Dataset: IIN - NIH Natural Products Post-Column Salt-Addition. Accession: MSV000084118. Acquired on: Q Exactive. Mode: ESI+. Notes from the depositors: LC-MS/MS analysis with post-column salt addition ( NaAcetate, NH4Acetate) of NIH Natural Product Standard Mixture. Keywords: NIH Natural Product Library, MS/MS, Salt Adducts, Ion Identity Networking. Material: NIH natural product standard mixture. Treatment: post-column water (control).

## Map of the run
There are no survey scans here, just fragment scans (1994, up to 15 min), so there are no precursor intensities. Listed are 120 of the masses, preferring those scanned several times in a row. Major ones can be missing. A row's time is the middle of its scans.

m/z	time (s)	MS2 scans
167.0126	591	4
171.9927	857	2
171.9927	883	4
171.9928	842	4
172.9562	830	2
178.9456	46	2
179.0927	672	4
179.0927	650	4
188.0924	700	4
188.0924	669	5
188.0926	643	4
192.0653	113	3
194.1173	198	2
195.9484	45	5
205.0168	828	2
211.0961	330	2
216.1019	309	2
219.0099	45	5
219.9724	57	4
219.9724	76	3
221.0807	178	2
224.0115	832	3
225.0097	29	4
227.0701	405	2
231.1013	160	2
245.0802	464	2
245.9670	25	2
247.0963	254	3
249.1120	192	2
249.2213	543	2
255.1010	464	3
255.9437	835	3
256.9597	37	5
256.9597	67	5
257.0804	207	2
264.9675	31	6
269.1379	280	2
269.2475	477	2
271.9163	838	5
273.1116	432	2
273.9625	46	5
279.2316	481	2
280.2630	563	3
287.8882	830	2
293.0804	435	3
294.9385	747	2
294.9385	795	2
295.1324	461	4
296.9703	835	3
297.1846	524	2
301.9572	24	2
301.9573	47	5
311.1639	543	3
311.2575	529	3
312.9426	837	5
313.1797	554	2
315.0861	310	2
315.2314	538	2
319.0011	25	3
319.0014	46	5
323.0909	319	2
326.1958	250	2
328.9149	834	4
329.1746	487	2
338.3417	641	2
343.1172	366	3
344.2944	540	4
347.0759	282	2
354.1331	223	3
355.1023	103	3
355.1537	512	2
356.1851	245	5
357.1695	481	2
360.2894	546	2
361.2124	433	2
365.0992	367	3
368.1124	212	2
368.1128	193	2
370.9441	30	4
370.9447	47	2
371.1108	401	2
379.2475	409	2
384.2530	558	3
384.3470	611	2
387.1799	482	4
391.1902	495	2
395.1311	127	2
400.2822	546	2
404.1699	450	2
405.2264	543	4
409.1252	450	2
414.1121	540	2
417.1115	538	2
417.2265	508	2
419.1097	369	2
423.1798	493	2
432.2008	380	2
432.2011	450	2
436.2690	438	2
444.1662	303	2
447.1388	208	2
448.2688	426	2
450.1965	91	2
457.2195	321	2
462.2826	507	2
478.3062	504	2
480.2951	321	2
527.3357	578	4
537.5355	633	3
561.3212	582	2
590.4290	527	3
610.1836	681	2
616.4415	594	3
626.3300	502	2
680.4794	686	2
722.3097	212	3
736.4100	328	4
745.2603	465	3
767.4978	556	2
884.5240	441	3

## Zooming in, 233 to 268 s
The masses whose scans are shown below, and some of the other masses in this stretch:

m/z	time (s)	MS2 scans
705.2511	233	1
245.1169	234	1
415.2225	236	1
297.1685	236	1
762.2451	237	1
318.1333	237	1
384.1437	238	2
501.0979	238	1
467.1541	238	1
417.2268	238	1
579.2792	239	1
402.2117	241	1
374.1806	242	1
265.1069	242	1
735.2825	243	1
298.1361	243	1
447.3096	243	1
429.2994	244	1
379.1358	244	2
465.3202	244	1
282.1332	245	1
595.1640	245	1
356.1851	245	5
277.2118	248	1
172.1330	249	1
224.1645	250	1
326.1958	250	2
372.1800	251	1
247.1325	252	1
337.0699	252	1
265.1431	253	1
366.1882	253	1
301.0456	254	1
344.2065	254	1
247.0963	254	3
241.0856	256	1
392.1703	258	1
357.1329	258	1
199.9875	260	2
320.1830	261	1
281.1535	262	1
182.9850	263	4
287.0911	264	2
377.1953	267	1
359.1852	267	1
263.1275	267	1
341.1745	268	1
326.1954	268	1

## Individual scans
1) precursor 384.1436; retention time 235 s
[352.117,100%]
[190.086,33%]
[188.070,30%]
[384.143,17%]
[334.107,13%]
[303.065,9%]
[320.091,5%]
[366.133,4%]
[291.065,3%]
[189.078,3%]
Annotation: Level 2: Rhoeadine | C21H21NO6 | [M+H]+ | c1c2c(cc3c1OCO3)C1OC(OC)c3c(ccc4c3OCO4)C1N(C)CC2. Compound class: Rhoeadine alkaloids.
Peaks:
  188.070 C11H10NO2+
  190.086 C11H12NO2+
  291.065 C18H11O4+
  303.065 C19H11O4+
  320.091 C19H14NO4+
  334.107 C20H16NO4+
  352.117 C20H18NO5+ loss of CH4O
  366.133 C21H20NO5+ loss of H2O
  384.143 precursor

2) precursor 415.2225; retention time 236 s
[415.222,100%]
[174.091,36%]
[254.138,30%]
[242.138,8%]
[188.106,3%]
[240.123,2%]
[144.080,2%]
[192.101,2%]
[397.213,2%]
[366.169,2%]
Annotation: Tentative: Methyle reserpate (C23H30N2O5, [M+H]+), COC(=O)C1C2CC3c4[nH]c5cc(OC)ccc5c4CCN3CC2CC(O)C1OC, or a close isomer.
Peaks:
  174.091 C11H12NO+
  188.106 C12H14NO+
  192.101 C11H14NO2+
  240.123 C12H18NO4+
  242.138 C12H20NO4+
  254.138 C13H20NO4+
  415.222 precursor

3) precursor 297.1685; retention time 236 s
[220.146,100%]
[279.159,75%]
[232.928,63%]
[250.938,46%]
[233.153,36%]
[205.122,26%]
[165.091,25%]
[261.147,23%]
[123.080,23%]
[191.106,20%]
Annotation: Best ion formula, uncertain: C16H25O5+. Estimated probability 0.77.
Peaks:
  123.080 C8H11O+
  165.091 C10H13O2+
  191.106 C12H15O2+
  205.122 C13H17O2+ loss of C3H8O3
  220.146 C14H20O2+•
  233.153 C15H21O2+ loss of CH2O2 + H2O
  261.147 C16H21O3+ loss of 2 H2O
  279.159 C16H23O4+ loss of H2O

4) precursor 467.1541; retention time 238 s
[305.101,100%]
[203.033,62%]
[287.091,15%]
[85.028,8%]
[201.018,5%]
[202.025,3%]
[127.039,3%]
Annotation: Ion C22H27O11+, likely [M+H]+ of C22H26O11; structure open. Estimated probability 1.00. Likely class: Coumarins and derivatives.
Peaks:
  85.028 C4H5O2+
  203.033 C11H7O4+
  287.091 C16H15O5+
  305.101 C16H17O6+
Structure candidates for C22H26O11 [M+H]+, most likely first:
  CC(C)(OC1OC(CO)C(O)C(O)C1O)C(O)COc1c2ccoc2cc2oc(=O)ccc12: 27%
  CC(C)(OC1OC(CO)C(O)C(O)C1O)C(O)COc1c2occc2cc2ccc(=O)oc12: 4%
  other: 69%

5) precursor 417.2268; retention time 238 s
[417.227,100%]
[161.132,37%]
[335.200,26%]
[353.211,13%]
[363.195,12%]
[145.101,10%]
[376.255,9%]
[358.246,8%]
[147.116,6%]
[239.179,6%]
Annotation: Ion formula C24H33O6+; adduct and structure open. Estimated probability 1.00. Likely class: Steroids and steroid derivatives.
Peaks:
  145.101 C11H13+
  147.116 C11H15+
  161.132 C12H17+
  239.179 C18H23+
  335.200 C23H27O2+
  353.211 C23H29O3+ loss of CH2O2 + H2O
  363.195 C24H27O3+ loss of 3 H2O
  417.227 precursor

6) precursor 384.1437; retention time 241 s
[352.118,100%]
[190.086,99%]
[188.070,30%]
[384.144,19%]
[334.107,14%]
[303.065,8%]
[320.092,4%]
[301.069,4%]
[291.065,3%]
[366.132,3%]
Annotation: Tentative: Rhoeadine (C21H21NO6, [M+H]+), COC1OC2c3cc4c(cc3CCN(C)C2c2ccc3c(c21)OCO3)OCO4, or a close isomer.
Peaks:
  188.070 C11H10NO2+
  190.086 C11H12NO2+
  291.065 C18H11O4+
  303.065 C19H11O4+
  320.092 C19H14NO4+
  334.107 C20H16NO4+
  352.118 C20H18NO5+ loss of CH4O
  366.132 C21H20NO5+ loss of H2O
  384.144 precursor

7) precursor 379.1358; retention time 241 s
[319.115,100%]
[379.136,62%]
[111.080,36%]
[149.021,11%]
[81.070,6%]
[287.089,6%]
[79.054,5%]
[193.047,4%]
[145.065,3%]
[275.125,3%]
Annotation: Ion formula C17H24NaO8+; adduct and structure open. Estimated probability 0.99. Likely class: Carboxylic acids and derivatives.
Peaks:
  79.054 C6H7+
  81.070 C6H9+
  111.080 C7H11O+
  149.021 C6H6NaO3+
  287.089 C14H16NaO5+ loss of C3H8O3
  319.115 C15H20NaO6+ loss of C2H4O2
  379.136 precursor

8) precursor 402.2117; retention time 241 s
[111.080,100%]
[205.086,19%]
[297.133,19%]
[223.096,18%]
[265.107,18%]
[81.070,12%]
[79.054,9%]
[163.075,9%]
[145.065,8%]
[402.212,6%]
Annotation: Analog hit: [(E)-3-acetyloxy-7-hydroxy-6-methoxy-7-(6-oxo-2,3-dihydropyran-2-yl)hept-4-en-2-yl] acetate | COC(C=CC(OC(C)=O)C(C)OC(C)=O)C(O)C1CC=CC(=O)O1 | [M+NH4]+ | delta +28.0313 | +C2H4. So [M+NH4]+ of C19H28O8. The formula is firmer than the structure.
Peaks:
  79.054 C6H7+
  81.070 C6H9+
  111.080 C7H11O+
  145.065 C10H9O+
  163.075 C10H11O2+
  205.086 C12H13O3+
  223.096 C12H15O4+
  297.133 C15H21O6+
  402.212 precursor

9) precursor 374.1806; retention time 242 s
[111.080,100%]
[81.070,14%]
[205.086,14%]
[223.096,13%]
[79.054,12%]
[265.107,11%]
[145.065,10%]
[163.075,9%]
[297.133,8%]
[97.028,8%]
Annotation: C17H24O8, seen as [M+NH4]+. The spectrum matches [(E)-3-acetyloxy-7-hydroxy-6-methoxy-7-(6-oxo-2,3-dihydropyran-2-yl)hept-4-en-2-yl] acetate, COC(C=CC(OC(C)=O)C(C)OC(C)=O)C(O)C1CC=CC(=O)O1 (MSI level 2).
Peaks:
  79.054 C6H7+
  81.070 C6H9+
  97.028 C5H5O2+
  111.080 C7H11O+
  145.065 C10H9O+
  163.075 C10H11O2+
  205.086 C12H13O3+
  223.096 C12H15O4+
  265.107 C14H17O5+
  297.133 C15H21O6+ loss of C2H7NO2

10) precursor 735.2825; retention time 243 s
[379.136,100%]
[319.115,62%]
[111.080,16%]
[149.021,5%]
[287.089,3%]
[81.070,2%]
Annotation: Comes out with scan 9, and the two masses fit one molecule, C17H24O8, as [M+NH4]+ there and [2M+Na]+ here. That would make the ion C34H48NaO16+.
Peaks:
  111.080 C7H11O+
  149.021 C6H6NaO3+
  319.115 C15H20NaO6+
  379.136 C17H24NaO8+

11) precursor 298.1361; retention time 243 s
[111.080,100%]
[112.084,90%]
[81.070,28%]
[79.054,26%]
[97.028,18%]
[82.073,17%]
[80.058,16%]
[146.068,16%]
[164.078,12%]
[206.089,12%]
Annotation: Low-mass fragments fit 111.080 C7H11O+, 97.028 C5H5O2+, 81.070 C6H9+, 79.054 C6H7+.

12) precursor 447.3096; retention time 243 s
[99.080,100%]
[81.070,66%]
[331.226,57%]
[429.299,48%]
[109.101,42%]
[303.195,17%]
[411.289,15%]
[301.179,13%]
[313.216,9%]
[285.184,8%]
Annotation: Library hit: Ecdysone; C27H44O6; [M+H-H2O]+; CC(C(O)CCC(C)(C)O)C1CCC2(O)C3=CC(=O)C4CC(O)C(O)CC4(C)C3CCC12C. Compound class: Lipids and lipid-like molecules > Steroids and steroid derivatives.
Peaks:
  81.070 C6H9+
  99.080 C6H11O+
  109.101 C8H13+
  285.184 C19H25O2+
  301.179 C19H25O3+
  303.195 C19H27O3+
  313.216 C21H29O2+
  331.226 C21H31O3+
  411.289 C27H39O3+ loss of 2 H2O
  429.299 C27H41O4+ loss of H2O

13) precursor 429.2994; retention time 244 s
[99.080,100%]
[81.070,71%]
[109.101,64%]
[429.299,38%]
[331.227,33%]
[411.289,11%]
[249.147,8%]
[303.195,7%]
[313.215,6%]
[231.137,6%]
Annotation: Elutes with scan 12, and together they fit one molecule, C27H44O6, as [M+H-H2O]+ there and [M+H-2H2O]+ here. The ion is then C27H41O4+.
Peaks:
  81.070 C6H9+
  99.080 C6H11O+
  109.101 C8H13+
  231.137 C15H19O2+
  249.147 C15H21O3+
  303.195 C19H27O3+
  313.215 C21H29O2+
  331.227 C21H31O3+ loss of C6H10O
  411.289 C27H39O3+ loss of H2O
  429.299 precursor

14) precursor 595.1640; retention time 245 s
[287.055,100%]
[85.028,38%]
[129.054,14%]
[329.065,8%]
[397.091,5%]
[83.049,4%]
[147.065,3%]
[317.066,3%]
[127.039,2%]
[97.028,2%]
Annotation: Ion formula C27H31O15+; adduct and structure open. Estimated probability 1.00.
Peaks:
  85.028 C4H5O2+
  129.054 C6H9O3+
  287.055 C15H11O6+
  329.065 C17H13O7+
  397.091 C21H17O8+

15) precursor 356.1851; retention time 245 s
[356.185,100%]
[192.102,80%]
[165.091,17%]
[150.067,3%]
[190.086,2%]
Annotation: C21H25NO4, seen as [M+H]+. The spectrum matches Tetrahydropalmatine, COc1cc2c(cc1OC)C1Cc3ccc(OC)c(OC)c3CN1CC2 (MSI level 2). Belongs to Protoberberine alkaloids and derivatives.
Peaks:
  165.091 C10H13O2+
  190.086 C11H12NO2+
  192.102 C11H14NO2+
  356.185 precursor

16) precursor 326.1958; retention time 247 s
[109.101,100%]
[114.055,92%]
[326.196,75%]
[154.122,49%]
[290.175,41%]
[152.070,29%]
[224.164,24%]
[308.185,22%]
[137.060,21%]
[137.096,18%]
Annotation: Ion formula C17H28NO5+; adduct and structure open. Estimated probability 1.00.
Peaks:
  109.101 C8H13+
  114.055 C5H8NO2+
  137.060 C8H9O2+
  137.096 C9H13O+
  152.070 C8H10NO2+
  154.122 C9H16NO+
  224.164 C13H22NO2+
  290.175 C17H24NO3+ loss of 2 H2O
  308.185 C17H26NO4+ loss of H2O
  326.196 precursor

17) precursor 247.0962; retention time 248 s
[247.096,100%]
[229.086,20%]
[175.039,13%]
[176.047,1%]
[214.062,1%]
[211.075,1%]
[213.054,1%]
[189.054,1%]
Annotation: [M+H]+, C14H14O4, CC(C)(O)C1Cc2cc3ccc(=O)oc3cc2O1, Marmesin [level 2]. Belongs to Coumarins and derivatives.
Peaks:
  175.039 C10H7O3+ loss of C4H8O
  211.075 C14H11O2+ loss of 2 H2O
  229.086 C14H13O3+ loss of H2O
  247.096 precursor

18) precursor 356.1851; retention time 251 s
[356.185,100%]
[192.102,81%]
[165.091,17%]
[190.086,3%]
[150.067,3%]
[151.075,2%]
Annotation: [M+H]+, C21H25NO4, C1c2c(ccc(OC)c2OC)CC2c3cc(OC)c(OC)cc3CCN12, Tetrahydropalmatine [level 2].
Peaks:
  151.075 C9H11O2+
  165.091 C10H13O2+
  190.086 C11H12NO2+
  192.102 C11H14NO2+
  356.185 precursor

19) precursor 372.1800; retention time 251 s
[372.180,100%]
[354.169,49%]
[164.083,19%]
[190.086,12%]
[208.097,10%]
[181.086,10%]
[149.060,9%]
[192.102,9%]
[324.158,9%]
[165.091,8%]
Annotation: [M+H]+, C21H25NO5, c1c(OC)c(OC)cc2c1C1Cc3ccc(OC)c(OC)c3C[N+]1([O-])CC2, Corynoxidine [level 2].
Peaks:
  164.083 C10H12O2+•
  165.091 C10H13O2+
  181.086 C10H13O3+
  190.086 C11H12NO2+
  192.102 C11H14NO2+
  208.097 C11H14NO3+
  324.158 C20H22NO3+ loss of CH4O2
  354.169 C21H24NO4+ loss of H2O
  372.180 precursor

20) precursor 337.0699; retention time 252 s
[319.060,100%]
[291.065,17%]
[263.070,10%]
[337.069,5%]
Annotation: Ion formula C19H13O6+; adduct and structure open. Estimated probability 1.00.
Peaks:
  263.070 C17H11O3+ loss of C2H2O3
  291.065 C18H11O4+ loss of CH2O2
  319.060 C19H11O5+ loss of H2O
  337.069 precursor

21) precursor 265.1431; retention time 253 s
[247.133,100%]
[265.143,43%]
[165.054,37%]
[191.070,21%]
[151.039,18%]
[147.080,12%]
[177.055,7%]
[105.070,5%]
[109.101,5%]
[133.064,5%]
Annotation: Ion formula C15H21O4+; adduct and structure open. Estimated probability 1.00.
Peaks:
  105.070 C8H9+
  109.101 C8H13+
  133.064 C9H9O+
  147.080 C10H11O+
  151.039 C8H7O3+
  165.054 C9H9O3+
  177.055 C10H9O3+ loss of C5H12O
  191.070 C11H11O3+ loss of C4H10O
  247.133 C15H19O3+ loss of H2O
  265.143 precursor

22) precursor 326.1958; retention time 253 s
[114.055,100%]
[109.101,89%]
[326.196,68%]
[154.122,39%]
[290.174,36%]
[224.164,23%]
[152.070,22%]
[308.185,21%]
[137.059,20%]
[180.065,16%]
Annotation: Ion formula C17H28NO5+; adduct and structure open. Estimated probability 1.00.
Peaks:
  109.101 C8H13+
  114.055 C5H8NO2+
  137.059 C8H9O2+
  152.070 C8H10NO2+
  154.122 C9H16NO+
  180.065 C9H10NO3+
  224.164 C13H22NO2+
  290.174 C17H24NO3+ loss of 2 H2O
  308.185 C17H26NO4+ loss of H2O
  326.196 precursor

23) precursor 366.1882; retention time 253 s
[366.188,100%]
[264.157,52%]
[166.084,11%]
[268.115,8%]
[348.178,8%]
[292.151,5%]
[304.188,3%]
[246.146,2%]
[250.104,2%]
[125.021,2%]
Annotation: [M+Na]+ of 3-hydroxy-6-[[(E)-3-hydroxy-2,4-dimethylhept-4-enoyl]amino]-2,4-dimethyl-5-oxohexanoic acid (C17H29NO6); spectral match. CCC=C(C)C(O)C(C)C(=O)NCC(=O)C(C)C(O)C(C)C(=O)O. (Organic acids and derivatives / Hydroxy acids and derivatives).
Peaks:
  125.021 C4H6NaO3+
  166.084 C7H13NNaO2+
  246.146 C13H21NNaO2+
  250.104 C11H17NNaO4+
  264.157 C13H23NNaO3+
  268.115 C11H19NNaO5+ loss of C6H10O
  292.151 C14H23NNaO4+ loss of C3H6O2
  348.178 C17H27NNaO5+ loss of H2O
  366.188 precursor

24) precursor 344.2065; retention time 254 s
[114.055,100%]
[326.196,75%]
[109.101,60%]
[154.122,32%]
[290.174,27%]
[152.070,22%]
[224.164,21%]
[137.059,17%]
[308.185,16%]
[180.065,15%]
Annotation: Comes out with scan 23, and the two masses fit one molecule, C17H29NO6, as [M+Na]+ there and [M+H]+ here. Level 3: C17H29NO6 | [M+H]+ | 3-hydroxy-6-[[(E)-3-hydroxy-2,4-dimethylhept-4-enoyl]amino]-2,4-dimethyl-5-oxohexanoic acid or isomer | CCC=C(C)C(O)C(C)C(=O)NCC(=O)C(C)C(O)C(C)C(=O)O. Belongs to Hydroxy acids and derivatives.
Peaks:
  109.101 C8H13+
  114.055 C5H8NO2+
  137.059 C8H9O2+
  152.070 C8H10NO2+
  154.122 C9H16NO+
  180.065 C9H10NO3+
  224.164 C13H22NO2+
  290.174 C17H24NO3+ loss of 3 H2O
  308.185 C17H26NO4+ loss of 2 H2O
  326.196 C17H28NO5+ loss of H2O

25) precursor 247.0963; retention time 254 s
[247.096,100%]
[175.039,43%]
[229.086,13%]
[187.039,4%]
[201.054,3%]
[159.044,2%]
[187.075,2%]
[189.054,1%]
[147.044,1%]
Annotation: Ion C14H15O4+, likely [M+H]+ of C14H14O4; structure open. Estimated probability 0.99. Likely class: Coumarins and derivatives.
Peaks:
  159.044 C10H7O2+ loss of C4H8O2
  175.039 C10H7O3+ loss of C4H8O
  187.039 C11H7O3+ loss of C3H8O
  187.075 C12H11O2+ loss of C2H4O2
  201.054 C12H9O3+ loss of C2H6O
  229.086 C14H13O3+ loss of H2O
  247.096 precursor
Structure candidates for C14H14O4 [M+H]+, most likely first:
  CC1(C)Oc2ccc3ccc(=O)oc3c2CC1O: 28%
  columbianetin, CC(C)(O)C1Cc2c(ccc3ccc(=O)oc23)O1: 14%
  CC1(CO)CCc2c(ccc3ccc(=O)oc23)O1: 11%
  CC(CO)C1Cc2c(ccc3ccc(=O)oc23)O1 (in silico): 8%
  CC1(C)OC1Cc1c(O)ccc2ccc(=O)oc12: 3%
  other: 36%

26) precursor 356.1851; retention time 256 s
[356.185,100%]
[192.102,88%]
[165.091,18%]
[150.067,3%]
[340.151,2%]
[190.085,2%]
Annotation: [M+H]+, C21H25NO4, c1(OC)cc2c(cc1OC)C1Cc3ccc(OC)c(OC)c3CN1CC2, Tetrahydropalmatine [level 2].
Peaks:
  165.091 C10H13O2+
  190.085 C11H12NO2+
  192.102 C11H14NO2+
  356.185 precursor

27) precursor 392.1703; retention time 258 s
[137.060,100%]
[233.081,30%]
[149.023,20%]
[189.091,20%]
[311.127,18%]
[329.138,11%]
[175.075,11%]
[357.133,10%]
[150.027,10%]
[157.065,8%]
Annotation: Level 3: C20H22O7 | [M+NH4]+ | Nortrachelogenin or isomer | COc1cc(CC2COC(=O)C2(O)Cc2ccc(O)c(OC)c2)ccc1O. Compound class: Lignans, neolignans and related compounds / Furanoid lignans.
Peaks:
  137.060 C8H9O2+
  157.065 C11H9O+
  175.075 C11H11O2+
  189.091 C12H13O2+
  233.081 C13H13O4+
  311.127 C19H19O4+
  329.138 C19H21O5+ loss of CH5NO2
  357.133 C20H21O6+ loss of H2O + NH3

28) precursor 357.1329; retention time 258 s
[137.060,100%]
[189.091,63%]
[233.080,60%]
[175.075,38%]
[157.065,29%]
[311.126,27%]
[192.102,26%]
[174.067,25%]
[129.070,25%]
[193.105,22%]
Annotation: Comes out with scan 27, and the two masses fit one molecule, C20H22O7, as [M+NH4]+ there and [M+H-H2O]+ here. So this ion is probably C20H21O6+.
Peaks:
  129.070 C10H9+
  137.060 C8H9O2+
  157.065 C11H9O+
  174.067 C11H10O2+•
  175.075 C11H11O2+
  189.091 C12H13O2+
  233.080 C13H13O4+

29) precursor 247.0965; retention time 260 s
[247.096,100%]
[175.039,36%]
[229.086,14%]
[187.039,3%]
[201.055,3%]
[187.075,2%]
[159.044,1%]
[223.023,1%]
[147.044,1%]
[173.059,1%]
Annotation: Ion C14H15O4+, likely [M+H]+ of C14H14O4; structure open. Estimated probability 0.98. Likely class: Coumarins and derivatives.
Peaks:
  175.039 C10H7O3+ loss of C4H8O
  187.039 C11H7O3+ loss of C3H8O
  187.075 C12H11O2+ loss of C2H4O2
  201.055 C12H9O3+ loss of C2H6O
  229.086 C14H13O3+ loss of H2O
  247.096 precursor
Structure candidates for C14H14O4 [M+H]+, most likely first:
  CC1(C)Oc2ccc3ccc(=O)oc3c2CC1O: 28%
  columbianetin, CC(C)(O)C1Cc2c(ccc3ccc(=O)oc23)O1: 14%
  CC1(CO)CCc2c(ccc3ccc(=O)oc23)O1: 11%
  CC(CO)C1Cc2c(ccc3ccc(=O)oc23)O1 (in silico): 8%
  CC1(C)OC1Cc1c(O)ccc2ccc(=O)oc12: 3%
  other: 36%

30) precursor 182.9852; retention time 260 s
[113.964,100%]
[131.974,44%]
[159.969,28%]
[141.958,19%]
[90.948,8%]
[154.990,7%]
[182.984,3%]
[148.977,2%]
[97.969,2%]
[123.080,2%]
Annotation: Likely inorganic or metal-containing ion. Estimated probability 0.80.

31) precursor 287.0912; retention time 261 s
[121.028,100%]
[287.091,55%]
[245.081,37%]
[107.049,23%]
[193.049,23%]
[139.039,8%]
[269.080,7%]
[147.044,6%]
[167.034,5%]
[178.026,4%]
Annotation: Level 2: licochalcone B | C16H14O5 | [M+H]+ | COc1c(C=CC(=O)c2ccc(O)cc2)ccc(O)c1O Stereochemistry is not determined.
Peaks:
  107.049 C7H7O+
  121.028 C7H5O2+
  139.039 C7H7O3+
  147.044 C9H7O2+ coumaroyl acylium
  167.034 C8H7O4+
  193.049 C10H9O4+ loss of C6H6O
  245.081 C14H13O4+ loss of C2H2O
  269.080 C16H13O4+ loss of H2O
  287.091 precursor

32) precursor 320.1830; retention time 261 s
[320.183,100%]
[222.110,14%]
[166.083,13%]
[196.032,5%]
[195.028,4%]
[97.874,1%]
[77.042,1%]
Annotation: Ion C16H27NNaO4+, likely [M+Na]+ of C16H27NO4; structure open. Estimated probability 0.95.
Peaks:
  166.083 C7H13NNaO2+
  222.110 C10H17NNaO3+ loss of C6H10O
  320.183 precursor

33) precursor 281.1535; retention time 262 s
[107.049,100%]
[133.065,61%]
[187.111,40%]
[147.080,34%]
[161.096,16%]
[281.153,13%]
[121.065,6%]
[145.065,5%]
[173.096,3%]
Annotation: Ion formula C19H21O2+; adduct and structure open. Estimated probability 0.98.
Peaks:
  107.049 C7H7O+
  121.065 C8H9O+
  133.065 C9H9O+
  145.065 C10H9O+
  147.080 C10H11O+
  161.096 C11H13O+
  187.111 C13H15O+ loss of C6H6O
  281.153 precursor

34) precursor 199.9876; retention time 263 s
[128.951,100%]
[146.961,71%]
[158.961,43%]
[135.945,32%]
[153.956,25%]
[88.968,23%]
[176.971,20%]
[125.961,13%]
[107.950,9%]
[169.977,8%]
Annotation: Likely inorganic or metal-containing ion. Estimated probability 0.80.

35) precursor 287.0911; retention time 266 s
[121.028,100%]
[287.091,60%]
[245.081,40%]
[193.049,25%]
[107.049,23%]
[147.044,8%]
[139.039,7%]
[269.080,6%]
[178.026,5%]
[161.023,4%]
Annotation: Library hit: licochalcone B; C16H14O5; [M+H]+; COc1c(C=CC(=O)c2ccc(O)cc2)ccc(O)c1O. A positional isomer or stereoisomer could give the same spectrum. Compound class: Linear 1,3-diarylpropanoids.
Peaks:
  107.049 C7H7O+
  121.028 C7H5O2+
  139.039 C7H7O3+
  147.044 C9H7O2+ coumaroyl acylium
  161.023 C9H5O3+
  193.049 C10H9O4+ loss of C6H6O
  245.081 C14H13O4+ loss of C2H2O
  269.080 C16H13O4+ loss of H2O
  287.091 precursor

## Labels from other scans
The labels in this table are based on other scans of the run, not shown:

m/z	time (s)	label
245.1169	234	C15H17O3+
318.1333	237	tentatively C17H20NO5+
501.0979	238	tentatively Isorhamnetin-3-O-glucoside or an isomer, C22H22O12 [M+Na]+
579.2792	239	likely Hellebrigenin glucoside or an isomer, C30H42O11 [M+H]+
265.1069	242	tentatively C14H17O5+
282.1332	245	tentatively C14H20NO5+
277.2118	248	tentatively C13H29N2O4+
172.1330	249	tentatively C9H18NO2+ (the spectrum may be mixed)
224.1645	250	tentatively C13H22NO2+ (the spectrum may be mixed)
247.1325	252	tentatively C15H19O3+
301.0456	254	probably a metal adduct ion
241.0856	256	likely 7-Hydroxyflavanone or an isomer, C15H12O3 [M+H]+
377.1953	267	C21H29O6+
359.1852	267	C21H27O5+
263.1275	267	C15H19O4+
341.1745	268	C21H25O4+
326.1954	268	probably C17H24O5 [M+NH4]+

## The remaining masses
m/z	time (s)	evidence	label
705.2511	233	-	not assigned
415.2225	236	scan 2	tentatively Methyle reserpate or an isomer, C23H30N2O5 [M+H]+
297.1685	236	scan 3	tentatively C16H25O5+
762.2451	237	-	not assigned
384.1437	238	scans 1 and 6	putatively Rhoeadine, C21H21NO6 [M+H]+
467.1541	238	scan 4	probably C22H26O11 [M+H]+
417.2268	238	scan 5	C24H33O6+
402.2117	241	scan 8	probably C19H28O8 [M+NH4]+
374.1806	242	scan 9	putatively [(E)-3-acetyloxy-7-hydroxy-6-methoxy-7-(6-oxo-2,3-dihydropyran-2-yl)hept-4-en-2-yl] acetate, C17H24O8 [M+NH4]+
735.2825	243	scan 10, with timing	probably [2M+Na]+ of the molecule that gives 374.1806 (C17H24O8)
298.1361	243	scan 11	not assigned
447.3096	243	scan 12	putatively Ecdysone, C27H44O6 [M+H-H2O]+
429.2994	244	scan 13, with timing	probably [M+H-2H2O]+ of the molecule that gives 447.3096 (putatively Ecdysone)
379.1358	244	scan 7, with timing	probably [M+Na]+ of the molecule that gives 374.1806 (C17H24O8)
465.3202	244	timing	probably [M+H]+ of the molecule that gives 447.3096 (putatively Ecdysone)
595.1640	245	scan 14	C27H31O15+
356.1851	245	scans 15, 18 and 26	putatively Tetrahydropalmatine, C21H25NO4 [M+H]+
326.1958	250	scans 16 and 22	C17H28NO5+
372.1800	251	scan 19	putatively Corynoxidine, C21H25NO5 [M+H]+
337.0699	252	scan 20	C19H13O6+
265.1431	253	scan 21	C15H21O4+
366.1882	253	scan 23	putatively 3-hydroxy-6-[[(E)-3-hydroxy-2,4-dimethylhept-4-enoyl]amino]-2,4-dimethyl-5-oxohexanoic acid, C17H29NO6 [M+Na]+
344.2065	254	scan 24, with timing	probably [M+H]+ of the molecule that gives 366.1882 (C17H29NO6)
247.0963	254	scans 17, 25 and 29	putatively Marmesin, C14H14O4 [M+H]+
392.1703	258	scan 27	tentatively Nortrachelogenin or an isomer, C20H22O7 [M+NH4]+
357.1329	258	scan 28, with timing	probably [M+H-H2O]+ of the molecule that gives 392.1703 (tentatively Nortrachelogenin or an isomer)
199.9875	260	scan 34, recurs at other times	probably an inorganic or metal-containing ion (perhaps background, or a peak's tail)
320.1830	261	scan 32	probably C16H27NO4 [M+Na]+
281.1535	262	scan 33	C19H21O2+
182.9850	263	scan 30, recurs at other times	probably an inorganic or metal-containing ion (perhaps background, or a peak's tail)
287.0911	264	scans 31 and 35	putatively licochalcone B, C16H14O5 [M+H]+

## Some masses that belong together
- At 242 s, 3 masses probably come from one molecule, putatively [(E)-3-acetyloxy-7-hydroxy-6-methoxy-7-(6-oxo-2,3-dihydropyran-2-yl)hept-4-en-2-yl] acetate (C17H24O8): 374.1806 [M+NH4]+, 379.1358 [M+Na]+ and 735.2825 [2M+Na]+.
- At 243 s, 3 masses probably come from one molecule, putatively Ecdysone (C27H44O6): 447.3096 [M+H-H2O]+, 465.3202 [M+H]+ and 429.2994 [M+H-2H2O]+.
- At 253 s, 2 masses probably come from one molecule, putatively 3-hydroxy-6-[[(E)-3-hydroxy-2,4-dimethylhept-4-enoyl]amino]-2,4-dimethyl-5-oxohexanoic acid (C17H29NO6): 366.1882 [M+Na]+ and 344.2065 [M+H]+.
- At 258 s, 2 masses probably come from one molecule, tentatively Nortrachelogenin or an isomer (C20H22O7): 392.1703 [M+NH4]+ and 357.1329 [M+H-H2O]+.